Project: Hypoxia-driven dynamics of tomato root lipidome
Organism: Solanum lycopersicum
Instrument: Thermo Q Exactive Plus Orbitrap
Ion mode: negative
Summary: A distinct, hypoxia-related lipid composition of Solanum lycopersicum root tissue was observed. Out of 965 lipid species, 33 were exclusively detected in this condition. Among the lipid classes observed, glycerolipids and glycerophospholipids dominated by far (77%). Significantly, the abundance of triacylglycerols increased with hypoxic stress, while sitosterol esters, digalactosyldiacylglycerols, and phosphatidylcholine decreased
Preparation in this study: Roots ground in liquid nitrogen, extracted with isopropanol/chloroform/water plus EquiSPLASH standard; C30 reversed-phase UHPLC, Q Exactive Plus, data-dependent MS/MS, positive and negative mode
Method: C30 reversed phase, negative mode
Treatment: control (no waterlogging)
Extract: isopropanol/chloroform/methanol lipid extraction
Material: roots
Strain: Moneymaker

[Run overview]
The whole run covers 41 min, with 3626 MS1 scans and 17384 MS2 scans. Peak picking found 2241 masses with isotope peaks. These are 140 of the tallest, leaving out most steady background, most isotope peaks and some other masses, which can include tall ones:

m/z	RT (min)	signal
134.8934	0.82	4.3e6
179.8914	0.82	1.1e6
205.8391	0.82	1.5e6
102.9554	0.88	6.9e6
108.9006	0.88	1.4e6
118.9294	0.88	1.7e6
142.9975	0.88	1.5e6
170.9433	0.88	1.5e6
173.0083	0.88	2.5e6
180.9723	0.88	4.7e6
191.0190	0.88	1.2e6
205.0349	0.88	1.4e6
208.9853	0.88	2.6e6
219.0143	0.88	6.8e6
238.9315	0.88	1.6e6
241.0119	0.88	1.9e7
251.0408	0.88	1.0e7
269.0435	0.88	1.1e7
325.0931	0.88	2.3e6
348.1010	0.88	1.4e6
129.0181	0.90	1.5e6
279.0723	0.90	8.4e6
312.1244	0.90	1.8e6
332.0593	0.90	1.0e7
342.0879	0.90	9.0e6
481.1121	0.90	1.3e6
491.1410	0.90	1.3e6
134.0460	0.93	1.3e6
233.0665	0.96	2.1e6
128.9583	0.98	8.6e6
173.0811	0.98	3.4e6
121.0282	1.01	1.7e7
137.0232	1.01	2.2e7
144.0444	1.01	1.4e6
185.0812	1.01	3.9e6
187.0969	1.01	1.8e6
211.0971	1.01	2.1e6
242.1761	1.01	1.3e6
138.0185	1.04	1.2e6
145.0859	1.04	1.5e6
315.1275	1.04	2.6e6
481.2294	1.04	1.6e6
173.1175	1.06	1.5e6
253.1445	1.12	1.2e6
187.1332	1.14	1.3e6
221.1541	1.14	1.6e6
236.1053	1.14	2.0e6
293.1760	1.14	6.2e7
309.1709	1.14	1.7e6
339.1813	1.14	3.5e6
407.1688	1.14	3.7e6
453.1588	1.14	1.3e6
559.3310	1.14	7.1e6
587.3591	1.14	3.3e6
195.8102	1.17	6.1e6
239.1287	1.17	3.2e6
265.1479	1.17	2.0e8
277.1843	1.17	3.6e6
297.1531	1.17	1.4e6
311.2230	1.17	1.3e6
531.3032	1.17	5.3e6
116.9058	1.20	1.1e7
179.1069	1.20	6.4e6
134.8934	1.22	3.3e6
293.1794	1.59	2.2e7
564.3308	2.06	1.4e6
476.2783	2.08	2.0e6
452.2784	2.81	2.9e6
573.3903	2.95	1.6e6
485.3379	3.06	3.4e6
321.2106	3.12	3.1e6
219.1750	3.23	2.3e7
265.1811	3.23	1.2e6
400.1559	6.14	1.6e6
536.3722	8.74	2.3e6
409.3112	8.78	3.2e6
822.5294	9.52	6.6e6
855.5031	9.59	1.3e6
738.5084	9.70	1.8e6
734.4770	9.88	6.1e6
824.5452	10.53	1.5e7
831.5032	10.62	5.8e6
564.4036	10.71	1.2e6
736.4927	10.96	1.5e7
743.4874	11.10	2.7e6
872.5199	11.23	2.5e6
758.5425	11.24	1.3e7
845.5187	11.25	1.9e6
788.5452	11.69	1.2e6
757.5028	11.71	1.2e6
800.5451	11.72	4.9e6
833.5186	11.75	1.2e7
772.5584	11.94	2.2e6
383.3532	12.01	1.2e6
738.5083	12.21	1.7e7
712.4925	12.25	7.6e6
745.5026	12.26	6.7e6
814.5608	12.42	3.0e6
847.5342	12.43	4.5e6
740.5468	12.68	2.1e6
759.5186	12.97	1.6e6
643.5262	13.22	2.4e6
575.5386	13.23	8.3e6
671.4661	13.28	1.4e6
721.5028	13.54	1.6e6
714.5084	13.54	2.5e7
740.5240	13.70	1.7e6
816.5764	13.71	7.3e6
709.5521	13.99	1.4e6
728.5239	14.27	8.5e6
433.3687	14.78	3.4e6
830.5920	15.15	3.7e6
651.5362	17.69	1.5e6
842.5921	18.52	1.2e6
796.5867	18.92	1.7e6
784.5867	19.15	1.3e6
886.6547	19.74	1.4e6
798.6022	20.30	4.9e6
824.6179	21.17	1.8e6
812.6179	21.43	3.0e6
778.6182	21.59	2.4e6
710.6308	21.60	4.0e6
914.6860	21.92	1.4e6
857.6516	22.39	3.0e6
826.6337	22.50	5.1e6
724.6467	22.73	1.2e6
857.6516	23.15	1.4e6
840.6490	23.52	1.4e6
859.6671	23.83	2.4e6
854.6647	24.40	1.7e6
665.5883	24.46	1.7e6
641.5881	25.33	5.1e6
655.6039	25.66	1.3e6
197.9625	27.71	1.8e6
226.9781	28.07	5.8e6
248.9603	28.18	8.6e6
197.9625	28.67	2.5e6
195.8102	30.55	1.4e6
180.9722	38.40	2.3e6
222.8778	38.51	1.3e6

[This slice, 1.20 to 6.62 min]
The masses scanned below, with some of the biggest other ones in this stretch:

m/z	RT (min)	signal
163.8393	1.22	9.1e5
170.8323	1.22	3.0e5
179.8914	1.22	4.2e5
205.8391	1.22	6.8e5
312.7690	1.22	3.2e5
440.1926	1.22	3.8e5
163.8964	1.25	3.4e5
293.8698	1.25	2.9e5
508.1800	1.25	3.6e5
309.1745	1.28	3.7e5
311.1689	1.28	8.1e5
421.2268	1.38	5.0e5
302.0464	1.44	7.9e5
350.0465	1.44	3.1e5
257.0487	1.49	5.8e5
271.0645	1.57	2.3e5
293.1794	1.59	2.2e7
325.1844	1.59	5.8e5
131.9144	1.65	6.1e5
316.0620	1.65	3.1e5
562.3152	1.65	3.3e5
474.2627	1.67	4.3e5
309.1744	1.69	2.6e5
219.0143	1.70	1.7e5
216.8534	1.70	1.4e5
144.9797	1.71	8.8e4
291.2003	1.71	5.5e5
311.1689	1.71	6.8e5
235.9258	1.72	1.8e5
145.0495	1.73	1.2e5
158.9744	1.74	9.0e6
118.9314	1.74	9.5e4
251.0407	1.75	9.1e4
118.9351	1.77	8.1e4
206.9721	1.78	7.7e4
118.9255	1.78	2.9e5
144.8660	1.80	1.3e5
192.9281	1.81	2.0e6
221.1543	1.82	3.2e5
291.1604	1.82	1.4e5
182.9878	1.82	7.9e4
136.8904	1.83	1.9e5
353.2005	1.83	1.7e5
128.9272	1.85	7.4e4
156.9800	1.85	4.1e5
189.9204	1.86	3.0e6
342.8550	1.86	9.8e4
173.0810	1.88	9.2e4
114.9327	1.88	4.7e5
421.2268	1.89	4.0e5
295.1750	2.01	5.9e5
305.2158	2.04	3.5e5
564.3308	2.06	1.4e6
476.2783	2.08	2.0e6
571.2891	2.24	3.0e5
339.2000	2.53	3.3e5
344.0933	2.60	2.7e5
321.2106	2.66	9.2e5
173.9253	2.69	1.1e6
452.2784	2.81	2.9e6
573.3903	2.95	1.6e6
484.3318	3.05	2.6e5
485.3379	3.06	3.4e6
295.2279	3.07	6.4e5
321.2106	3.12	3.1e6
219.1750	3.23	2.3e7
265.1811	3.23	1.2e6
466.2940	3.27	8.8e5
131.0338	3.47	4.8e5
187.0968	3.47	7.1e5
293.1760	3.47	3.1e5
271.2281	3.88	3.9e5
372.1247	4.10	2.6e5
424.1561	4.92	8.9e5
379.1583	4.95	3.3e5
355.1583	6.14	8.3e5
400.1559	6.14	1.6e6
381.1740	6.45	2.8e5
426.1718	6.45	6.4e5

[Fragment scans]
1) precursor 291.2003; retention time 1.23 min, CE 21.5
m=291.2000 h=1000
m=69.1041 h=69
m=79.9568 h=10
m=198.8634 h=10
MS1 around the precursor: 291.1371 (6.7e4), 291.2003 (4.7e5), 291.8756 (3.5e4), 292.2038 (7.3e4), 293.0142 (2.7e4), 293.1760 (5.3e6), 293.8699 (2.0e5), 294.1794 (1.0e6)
Composition C15H31O3S-; not identified further. A better scan would help confirm this.

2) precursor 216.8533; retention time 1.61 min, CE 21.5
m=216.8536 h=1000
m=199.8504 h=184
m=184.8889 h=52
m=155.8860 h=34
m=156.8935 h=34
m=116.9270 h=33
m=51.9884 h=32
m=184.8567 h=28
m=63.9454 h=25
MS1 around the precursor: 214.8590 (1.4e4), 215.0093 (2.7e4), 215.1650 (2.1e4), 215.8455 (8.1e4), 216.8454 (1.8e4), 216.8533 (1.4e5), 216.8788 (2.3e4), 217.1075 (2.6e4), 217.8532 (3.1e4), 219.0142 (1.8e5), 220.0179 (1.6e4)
Likely inorganic or metal-containing ion. Estimated probability 0.80.

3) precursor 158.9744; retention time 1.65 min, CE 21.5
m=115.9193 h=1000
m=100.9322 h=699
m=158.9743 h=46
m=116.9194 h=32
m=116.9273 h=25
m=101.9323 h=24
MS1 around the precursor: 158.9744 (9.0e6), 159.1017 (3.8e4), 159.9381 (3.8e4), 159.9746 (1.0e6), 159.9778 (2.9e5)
Likely inorganic or metal-containing ion. Estimated probability 0.80.

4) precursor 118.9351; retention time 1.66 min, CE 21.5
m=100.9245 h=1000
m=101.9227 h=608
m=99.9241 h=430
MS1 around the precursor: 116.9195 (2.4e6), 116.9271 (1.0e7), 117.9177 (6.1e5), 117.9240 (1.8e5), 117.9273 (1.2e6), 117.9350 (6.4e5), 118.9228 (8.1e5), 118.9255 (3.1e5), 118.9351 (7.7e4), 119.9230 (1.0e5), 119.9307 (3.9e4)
Likely inorganic or metal-containing ion. A better scan would help confirm this. Estimated probability 0.78. The spectrum may be mixed.

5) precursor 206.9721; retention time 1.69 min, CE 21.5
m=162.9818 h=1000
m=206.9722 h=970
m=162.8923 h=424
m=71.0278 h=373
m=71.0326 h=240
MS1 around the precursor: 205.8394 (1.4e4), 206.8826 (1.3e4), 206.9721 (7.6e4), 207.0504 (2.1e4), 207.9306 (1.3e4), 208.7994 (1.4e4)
Likely inorganic or metal-containing ion. Estimated probability 0.80.

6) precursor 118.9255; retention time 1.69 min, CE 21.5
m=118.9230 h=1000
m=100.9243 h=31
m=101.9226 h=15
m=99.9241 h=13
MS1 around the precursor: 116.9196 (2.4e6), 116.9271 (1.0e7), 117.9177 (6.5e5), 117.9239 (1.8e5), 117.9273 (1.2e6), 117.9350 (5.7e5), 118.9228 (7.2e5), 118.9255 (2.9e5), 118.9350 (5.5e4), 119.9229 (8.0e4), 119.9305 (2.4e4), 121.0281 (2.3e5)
Likely inorganic or metal-containing ion. Estimated probability 0.80.

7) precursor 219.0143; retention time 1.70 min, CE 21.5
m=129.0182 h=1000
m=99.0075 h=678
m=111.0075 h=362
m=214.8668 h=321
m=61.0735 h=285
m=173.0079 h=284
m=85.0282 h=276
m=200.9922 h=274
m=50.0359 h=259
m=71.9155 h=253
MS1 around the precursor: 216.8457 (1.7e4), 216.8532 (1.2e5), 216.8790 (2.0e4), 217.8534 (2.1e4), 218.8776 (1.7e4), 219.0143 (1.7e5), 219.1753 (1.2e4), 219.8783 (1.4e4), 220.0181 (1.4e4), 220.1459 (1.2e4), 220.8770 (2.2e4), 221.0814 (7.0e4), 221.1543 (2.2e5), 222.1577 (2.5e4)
Tentative composition C7H7O8-.

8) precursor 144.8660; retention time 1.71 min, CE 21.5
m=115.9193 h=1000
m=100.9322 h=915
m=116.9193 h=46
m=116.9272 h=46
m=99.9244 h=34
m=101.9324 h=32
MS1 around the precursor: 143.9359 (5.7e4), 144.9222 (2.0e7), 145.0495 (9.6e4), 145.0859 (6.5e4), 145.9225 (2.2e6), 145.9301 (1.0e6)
Likely inorganic or metal-containing ion. Estimated probability 0.80. The spectrum may be mixed.

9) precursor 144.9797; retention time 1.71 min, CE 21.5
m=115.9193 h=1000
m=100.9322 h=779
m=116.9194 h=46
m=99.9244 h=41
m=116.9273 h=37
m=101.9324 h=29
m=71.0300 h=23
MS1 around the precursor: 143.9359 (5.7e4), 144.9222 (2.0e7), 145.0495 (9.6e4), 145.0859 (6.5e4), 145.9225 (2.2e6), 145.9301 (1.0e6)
Likely inorganic or metal-containing ion. Estimated probability 0.80. The spectrum may be mixed.

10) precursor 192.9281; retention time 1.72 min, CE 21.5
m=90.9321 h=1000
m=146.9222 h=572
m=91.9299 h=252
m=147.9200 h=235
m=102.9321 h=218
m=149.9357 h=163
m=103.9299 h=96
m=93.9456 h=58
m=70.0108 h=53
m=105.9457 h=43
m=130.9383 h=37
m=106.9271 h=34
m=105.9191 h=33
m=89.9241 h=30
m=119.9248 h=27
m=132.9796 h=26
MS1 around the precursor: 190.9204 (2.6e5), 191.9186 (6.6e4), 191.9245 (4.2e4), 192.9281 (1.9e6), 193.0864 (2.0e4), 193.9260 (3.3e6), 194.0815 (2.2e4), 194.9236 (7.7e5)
Likely inorganic or metal-containing ion. Estimated probability 0.80.

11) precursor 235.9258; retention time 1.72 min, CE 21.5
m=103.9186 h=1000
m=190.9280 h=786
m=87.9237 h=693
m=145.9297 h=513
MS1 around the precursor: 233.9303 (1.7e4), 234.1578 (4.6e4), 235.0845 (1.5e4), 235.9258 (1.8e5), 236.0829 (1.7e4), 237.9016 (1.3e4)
Likely inorganic or metal-containing ion. Estimated probability 0.65.

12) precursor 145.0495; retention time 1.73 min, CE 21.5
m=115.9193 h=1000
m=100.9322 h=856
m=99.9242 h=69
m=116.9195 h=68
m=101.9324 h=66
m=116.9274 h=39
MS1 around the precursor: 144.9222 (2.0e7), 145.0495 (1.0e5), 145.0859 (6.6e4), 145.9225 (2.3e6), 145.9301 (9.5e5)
Likely inorganic or metal-containing ion. Estimated probability 0.80. The spectrum may be mixed.

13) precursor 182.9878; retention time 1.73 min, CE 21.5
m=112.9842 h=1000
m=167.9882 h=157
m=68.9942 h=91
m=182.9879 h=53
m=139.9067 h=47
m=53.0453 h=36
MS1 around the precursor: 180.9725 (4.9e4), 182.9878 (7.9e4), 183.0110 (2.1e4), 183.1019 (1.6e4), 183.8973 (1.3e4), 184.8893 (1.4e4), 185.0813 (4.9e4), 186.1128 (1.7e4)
Likely inorganic or metal-containing ion. A better scan would help confirm this. Estimated probability 0.78.

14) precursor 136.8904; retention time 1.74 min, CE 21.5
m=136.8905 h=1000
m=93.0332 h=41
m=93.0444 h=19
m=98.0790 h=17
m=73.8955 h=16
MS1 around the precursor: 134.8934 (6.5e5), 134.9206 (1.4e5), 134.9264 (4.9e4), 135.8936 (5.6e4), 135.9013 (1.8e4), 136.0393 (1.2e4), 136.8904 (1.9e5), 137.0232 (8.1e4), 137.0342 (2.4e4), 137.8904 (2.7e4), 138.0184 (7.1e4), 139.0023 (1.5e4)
Likely inorganic or metal-containing ion. A better scan would help confirm this. Estimated probability 0.78.

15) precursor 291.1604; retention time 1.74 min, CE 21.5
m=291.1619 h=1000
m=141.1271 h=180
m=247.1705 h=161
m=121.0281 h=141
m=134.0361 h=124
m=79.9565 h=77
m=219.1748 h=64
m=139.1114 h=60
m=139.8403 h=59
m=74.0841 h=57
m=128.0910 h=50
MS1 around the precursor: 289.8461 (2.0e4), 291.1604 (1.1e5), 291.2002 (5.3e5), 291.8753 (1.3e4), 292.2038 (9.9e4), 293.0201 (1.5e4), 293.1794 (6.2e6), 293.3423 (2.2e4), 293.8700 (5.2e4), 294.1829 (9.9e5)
Tentative composition C17H23O4-. A better scan would help confirm this. The spectrum may be mixed.

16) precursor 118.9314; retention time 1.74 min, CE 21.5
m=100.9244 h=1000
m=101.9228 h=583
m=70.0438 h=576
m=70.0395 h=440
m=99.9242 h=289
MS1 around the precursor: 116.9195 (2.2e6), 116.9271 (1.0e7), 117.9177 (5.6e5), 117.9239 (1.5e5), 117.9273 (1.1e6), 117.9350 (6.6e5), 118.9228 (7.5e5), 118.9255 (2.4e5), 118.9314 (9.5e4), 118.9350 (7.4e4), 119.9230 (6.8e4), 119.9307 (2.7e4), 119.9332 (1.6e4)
Likely inorganic or metal-containing ion. Estimated probability 0.65. The spectrum may be mixed.

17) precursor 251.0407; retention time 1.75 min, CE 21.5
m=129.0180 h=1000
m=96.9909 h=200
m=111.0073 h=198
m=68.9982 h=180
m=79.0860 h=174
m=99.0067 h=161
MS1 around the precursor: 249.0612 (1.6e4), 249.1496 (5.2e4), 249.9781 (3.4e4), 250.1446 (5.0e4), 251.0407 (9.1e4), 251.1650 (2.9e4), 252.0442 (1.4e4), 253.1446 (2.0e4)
Tentative composition C8H11O9-.

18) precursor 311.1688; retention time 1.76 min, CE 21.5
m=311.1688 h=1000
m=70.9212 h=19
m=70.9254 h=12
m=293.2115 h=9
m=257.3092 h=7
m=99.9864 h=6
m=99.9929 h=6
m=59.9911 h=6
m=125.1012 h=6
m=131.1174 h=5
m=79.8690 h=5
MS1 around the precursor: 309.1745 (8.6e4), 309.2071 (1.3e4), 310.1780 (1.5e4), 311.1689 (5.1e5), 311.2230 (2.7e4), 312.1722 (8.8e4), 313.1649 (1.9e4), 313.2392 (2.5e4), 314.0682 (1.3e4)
Tentative composition C17H27O3S-. A better scan would help confirm this.

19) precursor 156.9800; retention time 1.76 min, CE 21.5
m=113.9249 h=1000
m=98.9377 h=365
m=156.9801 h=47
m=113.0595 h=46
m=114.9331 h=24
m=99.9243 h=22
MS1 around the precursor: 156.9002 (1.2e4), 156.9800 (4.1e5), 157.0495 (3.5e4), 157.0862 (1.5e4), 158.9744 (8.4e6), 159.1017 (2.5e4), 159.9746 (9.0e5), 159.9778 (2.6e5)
Likely inorganic or metal-containing ion. Estimated probability 0.80.

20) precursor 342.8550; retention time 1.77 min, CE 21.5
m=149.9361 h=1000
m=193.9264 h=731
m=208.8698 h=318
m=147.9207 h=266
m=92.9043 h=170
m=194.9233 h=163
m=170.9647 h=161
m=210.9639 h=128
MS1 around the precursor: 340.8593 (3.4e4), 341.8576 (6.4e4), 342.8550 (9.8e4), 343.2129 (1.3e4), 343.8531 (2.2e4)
Likely inorganic or metal-containing ion. Estimated probability 0.80.

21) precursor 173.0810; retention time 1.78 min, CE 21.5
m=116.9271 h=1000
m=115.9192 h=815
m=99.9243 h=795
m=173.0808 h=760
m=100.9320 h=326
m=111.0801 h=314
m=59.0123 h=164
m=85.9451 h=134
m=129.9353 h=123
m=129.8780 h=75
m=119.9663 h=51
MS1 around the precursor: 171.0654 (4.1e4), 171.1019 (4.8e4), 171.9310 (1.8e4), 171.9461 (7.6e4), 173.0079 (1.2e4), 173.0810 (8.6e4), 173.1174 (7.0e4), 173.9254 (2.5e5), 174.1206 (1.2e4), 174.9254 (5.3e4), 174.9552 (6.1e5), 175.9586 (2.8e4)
Likely inorganic or metal-containing ion. Estimated probability 0.80.

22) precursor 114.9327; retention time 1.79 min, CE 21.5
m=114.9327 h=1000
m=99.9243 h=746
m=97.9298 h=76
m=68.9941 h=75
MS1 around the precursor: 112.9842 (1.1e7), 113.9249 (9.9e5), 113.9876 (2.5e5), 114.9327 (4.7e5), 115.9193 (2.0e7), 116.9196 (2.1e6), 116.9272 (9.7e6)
Likely inorganic or metal-containing ion. A better scan would help confirm this. Estimated probability 0.78.

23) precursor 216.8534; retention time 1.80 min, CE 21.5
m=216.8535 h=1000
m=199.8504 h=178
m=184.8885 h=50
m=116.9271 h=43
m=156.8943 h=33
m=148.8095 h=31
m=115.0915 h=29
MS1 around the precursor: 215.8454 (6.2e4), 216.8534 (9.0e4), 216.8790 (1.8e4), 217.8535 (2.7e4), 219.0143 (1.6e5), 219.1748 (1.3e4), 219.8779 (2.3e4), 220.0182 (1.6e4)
Likely inorganic or metal-containing ion. Estimated probability 0.80.

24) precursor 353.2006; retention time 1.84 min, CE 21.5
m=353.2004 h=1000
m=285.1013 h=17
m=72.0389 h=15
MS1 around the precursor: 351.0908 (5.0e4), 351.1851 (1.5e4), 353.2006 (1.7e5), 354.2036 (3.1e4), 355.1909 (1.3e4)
Tentative composition C16H33O6S-. Another ion of the same compound would help confirm this.

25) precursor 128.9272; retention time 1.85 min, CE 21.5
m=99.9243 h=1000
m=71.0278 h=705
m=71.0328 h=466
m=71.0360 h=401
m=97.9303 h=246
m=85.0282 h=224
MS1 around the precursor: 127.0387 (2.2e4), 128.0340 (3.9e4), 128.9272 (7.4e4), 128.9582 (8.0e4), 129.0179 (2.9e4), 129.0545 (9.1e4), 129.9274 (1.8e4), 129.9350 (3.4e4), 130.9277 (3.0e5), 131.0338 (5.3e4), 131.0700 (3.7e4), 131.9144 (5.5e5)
Likely inorganic or metal-containing ion. A better scan would help confirm this. Estimated probability 0.78. The spectrum may be mixed.

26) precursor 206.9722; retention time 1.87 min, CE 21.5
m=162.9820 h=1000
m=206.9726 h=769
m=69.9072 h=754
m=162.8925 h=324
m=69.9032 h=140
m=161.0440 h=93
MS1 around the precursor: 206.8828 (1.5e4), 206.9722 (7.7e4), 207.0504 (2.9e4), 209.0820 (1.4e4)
Likely inorganic or metal-containing ion. Estimated probability 0.80.

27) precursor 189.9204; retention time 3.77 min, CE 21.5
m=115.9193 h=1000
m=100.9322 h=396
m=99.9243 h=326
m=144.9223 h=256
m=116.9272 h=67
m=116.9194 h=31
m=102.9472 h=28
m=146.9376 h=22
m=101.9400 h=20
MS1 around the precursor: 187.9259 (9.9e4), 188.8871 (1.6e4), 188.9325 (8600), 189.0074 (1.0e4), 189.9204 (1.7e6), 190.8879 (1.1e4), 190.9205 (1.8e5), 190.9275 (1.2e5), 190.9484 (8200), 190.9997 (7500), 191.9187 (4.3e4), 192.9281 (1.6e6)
Likely inorganic or metal-containing ion. Estimated probability 0.80.

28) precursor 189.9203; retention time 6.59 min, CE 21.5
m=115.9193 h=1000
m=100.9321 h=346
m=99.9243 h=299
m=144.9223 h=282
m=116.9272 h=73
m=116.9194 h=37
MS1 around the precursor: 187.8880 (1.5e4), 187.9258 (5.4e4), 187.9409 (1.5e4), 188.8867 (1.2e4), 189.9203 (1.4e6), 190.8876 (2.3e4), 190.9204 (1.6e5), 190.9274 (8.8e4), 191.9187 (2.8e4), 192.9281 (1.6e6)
Likely inorganic or metal-containing ion. Estimated probability 0.80.

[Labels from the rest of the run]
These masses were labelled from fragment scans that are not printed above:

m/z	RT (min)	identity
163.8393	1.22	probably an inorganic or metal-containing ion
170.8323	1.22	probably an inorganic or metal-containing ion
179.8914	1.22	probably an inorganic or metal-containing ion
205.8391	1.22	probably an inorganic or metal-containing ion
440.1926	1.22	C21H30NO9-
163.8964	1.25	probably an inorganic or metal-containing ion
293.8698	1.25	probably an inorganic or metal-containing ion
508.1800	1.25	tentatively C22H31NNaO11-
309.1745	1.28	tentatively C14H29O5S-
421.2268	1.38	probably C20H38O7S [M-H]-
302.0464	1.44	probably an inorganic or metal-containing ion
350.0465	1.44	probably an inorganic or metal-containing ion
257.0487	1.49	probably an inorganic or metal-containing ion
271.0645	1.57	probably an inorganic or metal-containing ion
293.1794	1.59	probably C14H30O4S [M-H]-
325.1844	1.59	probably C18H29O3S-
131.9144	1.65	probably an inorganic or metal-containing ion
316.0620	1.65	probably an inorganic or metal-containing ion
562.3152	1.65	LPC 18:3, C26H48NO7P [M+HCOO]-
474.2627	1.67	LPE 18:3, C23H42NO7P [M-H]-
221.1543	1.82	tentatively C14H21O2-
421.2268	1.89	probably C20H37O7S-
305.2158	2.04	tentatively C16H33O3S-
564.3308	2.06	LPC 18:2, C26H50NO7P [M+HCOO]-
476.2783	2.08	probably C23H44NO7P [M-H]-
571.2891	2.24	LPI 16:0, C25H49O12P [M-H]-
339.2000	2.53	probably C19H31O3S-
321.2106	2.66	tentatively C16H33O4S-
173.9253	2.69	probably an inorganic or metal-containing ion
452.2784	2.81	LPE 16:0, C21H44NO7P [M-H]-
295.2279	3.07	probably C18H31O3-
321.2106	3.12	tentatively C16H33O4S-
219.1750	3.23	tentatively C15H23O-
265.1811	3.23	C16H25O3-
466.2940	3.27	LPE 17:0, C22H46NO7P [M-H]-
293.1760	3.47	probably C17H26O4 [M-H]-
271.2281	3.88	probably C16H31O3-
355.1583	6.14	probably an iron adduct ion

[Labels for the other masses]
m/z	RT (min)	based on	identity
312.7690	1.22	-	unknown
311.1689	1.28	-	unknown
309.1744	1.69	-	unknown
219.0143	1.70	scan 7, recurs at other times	tentatively C7H7O8- (perhaps background, or a peak's tail)
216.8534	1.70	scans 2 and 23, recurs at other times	probably an inorganic or metal-containing ion (perhaps background, or a peak's tail)
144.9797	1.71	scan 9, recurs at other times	probably an inorganic or metal-containing ion (perhaps background, or a peak's tail)
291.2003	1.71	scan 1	probably C15H31O3S-
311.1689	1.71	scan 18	tentatively C17H27O3S-
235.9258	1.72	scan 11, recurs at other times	probably an inorganic or metal-containing ion (perhaps background, or a peak's tail)
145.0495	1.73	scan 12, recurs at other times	probably an inorganic or metal-containing ion (perhaps background, or a peak's tail)
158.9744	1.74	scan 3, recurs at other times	probably an inorganic or metal-containing ion (perhaps background, or a peak's tail)
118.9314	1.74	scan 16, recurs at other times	probably an inorganic or metal-containing ion (perhaps background, or a peak's tail)
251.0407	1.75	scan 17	tentatively C8H11O9-
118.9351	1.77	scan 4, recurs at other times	probably an inorganic or metal-containing ion (perhaps background, or a peak's tail)
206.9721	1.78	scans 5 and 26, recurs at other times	probably an inorganic or metal-containing ion (perhaps background, or a peak's tail)
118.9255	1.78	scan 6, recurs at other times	probably an inorganic or metal-containing ion (perhaps background, or a peak's tail)
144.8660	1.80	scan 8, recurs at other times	probably an inorganic or metal-containing ion (perhaps background, or a peak's tail)
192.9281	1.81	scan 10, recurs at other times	probably an inorganic or metal-containing ion (perhaps background, or a peak's tail)
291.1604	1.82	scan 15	tentatively C17H23O4- (the spectrum may be mixed)
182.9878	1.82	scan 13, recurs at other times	probably an inorganic or metal-containing ion (perhaps background, or a peak's tail)
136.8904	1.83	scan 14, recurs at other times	probably an inorganic or metal-containing ion (perhaps background, or a peak's tail)
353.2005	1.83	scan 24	tentatively C16H33O6S-
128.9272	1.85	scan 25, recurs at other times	probably an inorganic or metal-containing ion (perhaps background, or a peak's tail)
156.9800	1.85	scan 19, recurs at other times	probably an inorganic or metal-containing ion (perhaps background, or a peak's tail)
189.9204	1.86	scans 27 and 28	probably an inorganic or metal-containing ion
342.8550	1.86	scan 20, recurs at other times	probably an inorganic or metal-containing ion (perhaps background, or a peak's tail)
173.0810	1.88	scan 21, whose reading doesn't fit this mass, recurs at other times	unknown (perhaps background, or a peak's tail)
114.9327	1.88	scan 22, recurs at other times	probably an inorganic or metal-containing ion (perhaps background, or a peak's tail)
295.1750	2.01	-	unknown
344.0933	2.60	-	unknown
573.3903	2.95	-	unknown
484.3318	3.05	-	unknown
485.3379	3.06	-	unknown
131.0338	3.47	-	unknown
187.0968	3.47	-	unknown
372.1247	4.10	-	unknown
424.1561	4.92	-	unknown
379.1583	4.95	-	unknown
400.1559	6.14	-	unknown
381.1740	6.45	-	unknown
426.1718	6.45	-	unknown